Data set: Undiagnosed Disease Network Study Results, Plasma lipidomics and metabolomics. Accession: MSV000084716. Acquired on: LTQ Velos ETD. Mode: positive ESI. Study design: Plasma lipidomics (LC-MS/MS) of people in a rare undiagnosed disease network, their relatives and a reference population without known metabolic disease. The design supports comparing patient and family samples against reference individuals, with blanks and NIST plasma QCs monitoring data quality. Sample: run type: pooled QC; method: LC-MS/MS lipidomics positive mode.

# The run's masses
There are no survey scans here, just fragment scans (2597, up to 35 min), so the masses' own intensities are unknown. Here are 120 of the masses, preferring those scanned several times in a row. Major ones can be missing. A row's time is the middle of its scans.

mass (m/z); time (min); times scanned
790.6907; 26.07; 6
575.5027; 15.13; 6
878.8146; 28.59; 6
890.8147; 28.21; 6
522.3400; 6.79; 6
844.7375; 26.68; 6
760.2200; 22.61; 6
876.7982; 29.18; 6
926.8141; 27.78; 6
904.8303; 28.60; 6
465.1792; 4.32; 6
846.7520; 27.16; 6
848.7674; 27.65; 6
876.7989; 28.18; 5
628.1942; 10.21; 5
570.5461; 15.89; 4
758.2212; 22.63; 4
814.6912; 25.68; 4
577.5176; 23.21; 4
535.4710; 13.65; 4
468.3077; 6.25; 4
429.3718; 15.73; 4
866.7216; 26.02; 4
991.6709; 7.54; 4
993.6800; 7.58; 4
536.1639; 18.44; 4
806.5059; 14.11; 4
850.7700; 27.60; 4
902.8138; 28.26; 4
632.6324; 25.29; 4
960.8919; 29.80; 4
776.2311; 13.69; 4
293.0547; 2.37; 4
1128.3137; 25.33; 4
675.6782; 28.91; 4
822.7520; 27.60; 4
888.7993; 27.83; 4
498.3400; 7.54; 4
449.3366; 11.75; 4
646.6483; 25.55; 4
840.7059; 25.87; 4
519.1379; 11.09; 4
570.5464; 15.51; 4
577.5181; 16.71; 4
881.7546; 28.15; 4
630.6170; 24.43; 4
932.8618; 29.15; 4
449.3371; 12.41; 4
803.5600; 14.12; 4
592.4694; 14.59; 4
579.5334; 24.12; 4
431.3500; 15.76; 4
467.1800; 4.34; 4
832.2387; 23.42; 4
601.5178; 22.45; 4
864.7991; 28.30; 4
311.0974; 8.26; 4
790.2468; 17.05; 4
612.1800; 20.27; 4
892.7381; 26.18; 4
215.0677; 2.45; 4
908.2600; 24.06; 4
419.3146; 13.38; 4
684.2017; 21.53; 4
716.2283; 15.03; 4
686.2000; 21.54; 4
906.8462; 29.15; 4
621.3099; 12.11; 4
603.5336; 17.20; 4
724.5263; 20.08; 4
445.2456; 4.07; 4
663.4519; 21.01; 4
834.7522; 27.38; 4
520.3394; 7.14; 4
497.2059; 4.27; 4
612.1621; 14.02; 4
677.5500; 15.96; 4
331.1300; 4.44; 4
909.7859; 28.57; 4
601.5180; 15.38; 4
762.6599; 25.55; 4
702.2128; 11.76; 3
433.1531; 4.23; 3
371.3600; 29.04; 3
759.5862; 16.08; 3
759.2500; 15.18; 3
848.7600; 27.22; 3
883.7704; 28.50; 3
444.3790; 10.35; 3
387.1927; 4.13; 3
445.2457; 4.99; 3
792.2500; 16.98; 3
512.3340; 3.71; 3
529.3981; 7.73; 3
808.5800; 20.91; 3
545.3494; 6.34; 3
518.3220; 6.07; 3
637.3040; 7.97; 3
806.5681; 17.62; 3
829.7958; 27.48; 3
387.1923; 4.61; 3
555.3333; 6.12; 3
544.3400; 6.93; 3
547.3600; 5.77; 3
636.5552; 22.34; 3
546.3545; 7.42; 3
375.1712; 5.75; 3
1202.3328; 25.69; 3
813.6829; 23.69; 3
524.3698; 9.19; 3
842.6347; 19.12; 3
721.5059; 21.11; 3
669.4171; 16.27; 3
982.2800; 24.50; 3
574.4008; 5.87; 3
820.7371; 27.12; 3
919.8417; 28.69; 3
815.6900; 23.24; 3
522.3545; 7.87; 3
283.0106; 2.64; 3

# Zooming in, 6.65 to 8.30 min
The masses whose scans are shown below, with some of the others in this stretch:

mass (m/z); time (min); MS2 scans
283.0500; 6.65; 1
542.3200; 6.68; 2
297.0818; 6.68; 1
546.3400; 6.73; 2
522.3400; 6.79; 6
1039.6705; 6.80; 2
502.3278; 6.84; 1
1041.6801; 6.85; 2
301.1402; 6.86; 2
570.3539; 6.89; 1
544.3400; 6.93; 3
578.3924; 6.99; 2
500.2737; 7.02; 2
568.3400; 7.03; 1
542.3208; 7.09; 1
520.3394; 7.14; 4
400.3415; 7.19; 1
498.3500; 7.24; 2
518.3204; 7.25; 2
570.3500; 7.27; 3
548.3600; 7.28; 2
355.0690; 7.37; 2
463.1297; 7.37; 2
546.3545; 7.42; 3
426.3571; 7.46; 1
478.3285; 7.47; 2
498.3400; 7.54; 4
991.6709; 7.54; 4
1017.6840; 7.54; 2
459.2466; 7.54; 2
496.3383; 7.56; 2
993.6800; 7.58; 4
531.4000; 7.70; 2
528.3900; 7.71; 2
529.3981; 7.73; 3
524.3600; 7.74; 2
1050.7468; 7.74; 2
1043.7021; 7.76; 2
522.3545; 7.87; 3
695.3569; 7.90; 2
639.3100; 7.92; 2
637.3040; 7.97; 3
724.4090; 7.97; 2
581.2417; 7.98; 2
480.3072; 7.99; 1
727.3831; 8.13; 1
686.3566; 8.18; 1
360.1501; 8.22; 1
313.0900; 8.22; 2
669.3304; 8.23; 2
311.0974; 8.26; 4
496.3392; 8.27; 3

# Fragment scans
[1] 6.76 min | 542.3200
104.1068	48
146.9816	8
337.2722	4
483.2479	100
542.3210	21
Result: Ion C26H50NNaO7P+, likely [M+Na]+ of C26H50NO7P; structure open. Confidence 0.96.
Fragment ions: 542.3210: C26H50NNaO7P+ (precursor) | 483.2479: C23H41NaO7P+ (C3H9N lost) | 146.9816: C2H5NaO4P+ | 104.1068: C5H14NO+

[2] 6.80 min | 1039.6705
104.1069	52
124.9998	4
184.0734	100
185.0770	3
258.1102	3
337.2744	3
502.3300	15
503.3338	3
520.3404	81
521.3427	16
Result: Ion formula probably C52H101N2O14P2+. Confidence 0.84.
Fragment ions: 184.0734: C5H15NO4P+ | 104.1069: C5H14NO+

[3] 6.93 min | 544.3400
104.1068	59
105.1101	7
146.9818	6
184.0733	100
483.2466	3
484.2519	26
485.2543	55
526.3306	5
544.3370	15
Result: Likely the lipid LPC 20:4 (C28H50NO7P, [M+H]+). Confidence 0.75.
Fragment ions: 544.3370: C28H51NO7P+ (precursor) | 526.3306: C28H49NO6P+ (H2O lost) | 184.0733: C5H15NO4P+ | 104.1068: C5H14NO+

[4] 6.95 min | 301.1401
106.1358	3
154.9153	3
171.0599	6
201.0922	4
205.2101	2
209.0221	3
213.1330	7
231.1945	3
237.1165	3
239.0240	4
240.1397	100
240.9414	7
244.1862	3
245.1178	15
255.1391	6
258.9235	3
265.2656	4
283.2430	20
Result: Ion formula probably C16H22NaO4+. This scan alone may not settle the call.

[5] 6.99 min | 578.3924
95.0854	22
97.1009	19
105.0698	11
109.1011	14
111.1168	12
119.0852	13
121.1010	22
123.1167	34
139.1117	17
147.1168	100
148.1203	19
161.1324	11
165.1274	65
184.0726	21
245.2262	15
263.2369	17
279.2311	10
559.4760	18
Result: By mass alone: 165.1274 C11H17O+, 161.1324 C12H17+, 147.1168 C11H15+, 139.1117 C9H15O+, 123.1167 C9H15+, 121.1010 C9H13+, 119.0852 C9H11+, 111.1168 C8H15+, 109.1011 C8H13+, 105.0698 C8H9+, 97.1009 C7H13+, 95.0854 C7H11+. No formula scored well. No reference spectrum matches.

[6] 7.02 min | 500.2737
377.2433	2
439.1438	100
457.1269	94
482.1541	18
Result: The ion is C23H44NNaO7P+. This scan alone may not settle the call. Much of the strong signal is not assigned to this ion.

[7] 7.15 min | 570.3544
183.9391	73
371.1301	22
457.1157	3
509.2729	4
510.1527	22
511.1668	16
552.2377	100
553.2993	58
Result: The ion is C30H53NO7P+. This scan alone may not settle the call. Much of the strong signal is not assigned to this ion.

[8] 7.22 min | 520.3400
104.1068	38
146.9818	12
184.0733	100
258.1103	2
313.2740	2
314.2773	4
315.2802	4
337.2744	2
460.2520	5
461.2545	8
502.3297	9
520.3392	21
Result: Tentatively the lipid LPC 18:2 (C26H50NO7P, [M+H]+). Confidence 0.53.
Fragment ions: 520.3392: C26H51NO7P+ (precursor) | 502.3297: C26H49NO6P+ (H2O lost) | 184.0733: C5H15NO4P+ | 104.1068: C5H14NO+

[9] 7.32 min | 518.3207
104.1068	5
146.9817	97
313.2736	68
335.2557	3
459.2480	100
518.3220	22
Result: Tentatively the lipid LPC 16:0 (C24H50NO7P, [M+Na]+). Confidence 0.64.
Fragment ions: 518.3220: C24H50NNaO7P+ (precursor) | 459.2480: C21H41NaO7P+ (C3H9N lost) | 313.2736: C19H37O3+ | 146.9817: C2H5NaO4P+ | 104.1068: C5H14NO+

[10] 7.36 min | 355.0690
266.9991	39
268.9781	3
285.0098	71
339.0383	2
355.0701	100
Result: Reads as siloxane background ion. Confidence 0.95.

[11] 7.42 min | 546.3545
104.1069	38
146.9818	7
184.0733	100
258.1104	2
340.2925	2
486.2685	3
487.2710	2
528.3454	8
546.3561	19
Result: Likely the lipid LPC 20:3 (C28H52NO7P, [M+H]+). Confidence 0.72.
Fragment ions: 546.3561: C28H53NO7P+ (precursor) | 528.3454: C28H51NO6P+ (H2O lost) | 184.0733: C5H15NO4P+ | 104.1069: C5H14NO+

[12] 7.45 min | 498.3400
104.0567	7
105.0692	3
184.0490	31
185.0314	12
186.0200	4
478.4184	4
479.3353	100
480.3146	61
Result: Ion formula probably C27H48NO7+. This scan alone may not settle the call. Much of the strong signal is not assigned to this ion.

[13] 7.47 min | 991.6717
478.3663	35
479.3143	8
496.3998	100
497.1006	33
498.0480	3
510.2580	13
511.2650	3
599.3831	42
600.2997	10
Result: The ion is C48H101N2O14P2+. This scan alone may not settle the call. Confidence 0.96.
Fragment ions: 599.3831: C29H61O8P2+ | 510.2580: C19H46NO10P2+ | 496.3998: C29H54NO5+

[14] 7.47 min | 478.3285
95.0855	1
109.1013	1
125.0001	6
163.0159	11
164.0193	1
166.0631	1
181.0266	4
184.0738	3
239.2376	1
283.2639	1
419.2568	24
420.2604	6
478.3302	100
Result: Likely the lipid LPC O-16:2 (C24H48NO6P, [M+H]+). Confidence 0.74.
Fragment ions: 478.3302: C24H49NO6P+ (precursor) | 419.2568: C21H40O6P+ (C3H9N lost) | 283.2639: C18H35O2+ | 239.2376: C16H31O+ | 184.0738: C5H15NO4P+ | 181.0266: C5H10O5P+ | 166.0631: C5H13NO3P+ | 163.0159: C5H8O4P+ | 125.0001: C2H6O4P+

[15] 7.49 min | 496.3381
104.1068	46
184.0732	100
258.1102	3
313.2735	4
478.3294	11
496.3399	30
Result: Level 3: LPC 16:0 | C24H50NO7P | [M+H]+.
Fragment ions: 496.3399: C24H51NO7P+ (precursor) | 478.3294: C24H49NO6P+ (H2O lost) | 184.0732: C5H15NO4P+ | 104.1068: C5H14NO+

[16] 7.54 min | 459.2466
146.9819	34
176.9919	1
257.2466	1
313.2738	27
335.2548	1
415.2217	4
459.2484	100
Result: Tentatively C=COP(=O)(O)OCC(O)COC(=O)CCCCCCCCCCCCCCC or a related isomer (C21H41O7P, [M+Na]+). Confidence 0.51.
Fragment ions: 459.2484: C21H41NaO7P+ (precursor) | 415.2217: C19H37NaO6P+ (C2H4O lost) | 313.2738: C19H37O3+ | 146.9819: C2H5NaO4P+
Ranked candidates for C21H41O7P [M+Na]+: C=COP(=O)(O)OCC(O)COC(=O)CCCCCCCCCCCCCCC 0.25 | CCCCCCCCCCCCCCCC(=O)OCC(O)COP1(=O)OCCO1 (in silico) 0.10 | not listed 0.65

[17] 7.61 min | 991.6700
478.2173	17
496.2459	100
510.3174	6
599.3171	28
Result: Appears at about the same time as scan 15, and together they fit one molecule, C24H50NO7P, as [M+H]+ there and [2M+H]+ here. The ion is then C48H101N2O14P2+.
Fragment ions: 496.2459: C25H39NO7P+

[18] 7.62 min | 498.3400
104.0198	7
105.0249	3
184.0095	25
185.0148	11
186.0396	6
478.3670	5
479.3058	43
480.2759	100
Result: Ion formula probably C27H48NO7+. This scan alone may not settle the call. Much of the strong signal is not assigned to this ion.

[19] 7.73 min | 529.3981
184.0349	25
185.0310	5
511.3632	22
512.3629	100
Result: Ion formula probably C32H53N2O4+. This scan alone may not settle the call.

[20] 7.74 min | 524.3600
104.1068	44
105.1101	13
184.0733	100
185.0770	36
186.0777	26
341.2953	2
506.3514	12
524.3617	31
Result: Ion formula probably C26H53NO7P+. What was isolated is the M+2 isotope of that ion. Confidence 0.80.

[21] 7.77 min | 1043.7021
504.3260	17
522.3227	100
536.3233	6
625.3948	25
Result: The ion is C52H105N2O14P2+. This scan alone may not settle the call. Much of the strong signal is not assigned to this ion.

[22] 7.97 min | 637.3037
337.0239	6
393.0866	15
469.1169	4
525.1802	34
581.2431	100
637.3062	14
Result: Ion formula probably C33H51O8P2+. This ion alone may not settle the call. Confidence 0.70.
Fragment ions: 637.3062: C33H51O8P2+ (precursor) | 581.2431: C29H43O8P2+ (C4H8 lost) | 525.1802: C25H35O8P2+ | 393.0866: C15H23O8P2+ | 337.0239: C11H15O8P2+

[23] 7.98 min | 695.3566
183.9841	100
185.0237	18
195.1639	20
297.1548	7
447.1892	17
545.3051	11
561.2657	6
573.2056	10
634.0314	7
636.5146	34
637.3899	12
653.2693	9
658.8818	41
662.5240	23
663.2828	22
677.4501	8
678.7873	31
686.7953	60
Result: Ion formula probably C35H57N2O8P2+. This ion alone may not settle the call. Much of the strong signal is not assigned to this ion.

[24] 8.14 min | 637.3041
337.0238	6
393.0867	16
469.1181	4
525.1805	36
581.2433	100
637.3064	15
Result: Ion formula probably C33H51O8P2+. This ion alone may not settle the call. Confidence 0.72.
Fragment ions: 637.3064: C33H51O8P2+ (precursor) | 581.2433: C29H43O8P2+ (C4H8 lost) | 525.1805: C25H35O8P2+ | 393.0867: C15H23O8P2+ | 337.0238: C11H15O8P2+

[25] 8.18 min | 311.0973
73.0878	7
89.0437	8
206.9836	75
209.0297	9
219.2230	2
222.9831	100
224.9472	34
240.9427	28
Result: Reads as siloxane background ion. This scan alone may not settle the call. Confidence 0.93.

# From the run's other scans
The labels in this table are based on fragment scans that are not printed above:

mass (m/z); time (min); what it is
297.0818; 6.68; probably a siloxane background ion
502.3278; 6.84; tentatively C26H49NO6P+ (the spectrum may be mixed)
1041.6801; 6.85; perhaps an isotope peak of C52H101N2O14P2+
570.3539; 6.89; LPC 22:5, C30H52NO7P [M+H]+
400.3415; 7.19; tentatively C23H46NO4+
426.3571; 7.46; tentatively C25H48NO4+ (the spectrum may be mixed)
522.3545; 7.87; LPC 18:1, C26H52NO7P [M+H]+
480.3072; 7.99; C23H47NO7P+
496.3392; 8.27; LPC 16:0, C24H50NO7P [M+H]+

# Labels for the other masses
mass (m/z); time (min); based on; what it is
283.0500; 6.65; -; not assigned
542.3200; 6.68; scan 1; probably C26H50NO7P [M+Na]+
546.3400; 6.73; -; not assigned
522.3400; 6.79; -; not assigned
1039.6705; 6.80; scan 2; tentatively C52H101N2O14P2+
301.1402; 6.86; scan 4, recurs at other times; tentatively C16H22NaO4+ (perhaps background, or a peak's tail)
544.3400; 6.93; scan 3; likely LPC 20:4, C28H50NO7P [M+H]+
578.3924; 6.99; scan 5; not assigned
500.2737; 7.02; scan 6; probably C23H44NNaO7P+ (the spectrum may be mixed)
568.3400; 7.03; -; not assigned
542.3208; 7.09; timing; probably [M+Na]+ of the molecule that gives 520.3394 (tentatively LPC 18:2)
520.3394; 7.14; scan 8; tentatively LPC 18:2, C26H50NO7P [M+H]+
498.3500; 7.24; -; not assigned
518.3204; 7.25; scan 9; tentatively LPC 16:0, C24H50NO7P [M+Na]+
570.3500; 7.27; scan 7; probably C30H53NO7P+ (the spectrum may be mixed)
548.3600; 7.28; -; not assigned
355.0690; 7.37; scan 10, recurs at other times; probably a siloxane background ion (perhaps background, or a peak's tail)
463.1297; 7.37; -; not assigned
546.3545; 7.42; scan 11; likely LPC 20:3, C28H52NO7P [M+H]+
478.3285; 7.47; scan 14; likely LPC O-16:2, C24H48NO6P [M+H]+
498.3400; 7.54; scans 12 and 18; tentatively C27H48NO7+ (the spectrum may be mixed)
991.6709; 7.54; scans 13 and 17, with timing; probably [2M+H]+ of the molecule that gives 496.3383 (LPC 16:0)
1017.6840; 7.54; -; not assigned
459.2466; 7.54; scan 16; tentatively C=COP(=O)(O)OCC(O)COC(=O)CCCCCCCCCCCCCCC or an isomer, C21H41O7P [M+Na]+
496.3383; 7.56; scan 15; LPC 16:0, C24H50NO7P [M+H]+
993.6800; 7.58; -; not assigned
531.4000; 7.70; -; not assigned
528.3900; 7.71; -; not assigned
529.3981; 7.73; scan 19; tentatively C32H53N2O4+
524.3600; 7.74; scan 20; perhaps an isotope peak of C26H53NO7P+
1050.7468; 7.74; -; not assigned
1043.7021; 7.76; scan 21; probably C52H105N2O14P2+ (the spectrum may be mixed)
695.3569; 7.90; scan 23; tentatively C35H57N2O8P2+ (the spectrum may be mixed)
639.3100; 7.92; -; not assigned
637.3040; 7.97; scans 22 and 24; tentatively C33H51O8P2+
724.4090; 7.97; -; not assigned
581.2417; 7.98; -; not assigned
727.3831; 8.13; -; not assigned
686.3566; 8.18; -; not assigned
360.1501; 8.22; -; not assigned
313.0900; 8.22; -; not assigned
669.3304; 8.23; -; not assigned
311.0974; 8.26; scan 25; probably a siloxane background ion

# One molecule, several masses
- At 7.14 min, 2 masses probably come from one molecule, tentatively LPC 18:2 (C26H50NO7P): 520.3394 [M+H]+ and 542.3208 [M+Na]+.
- At 7.56 min, 2 masses probably come from one molecule, LPC 16:0 (C24H50NO7P): 496.3383 [M+H]+ and 991.6709 [2M+H]+.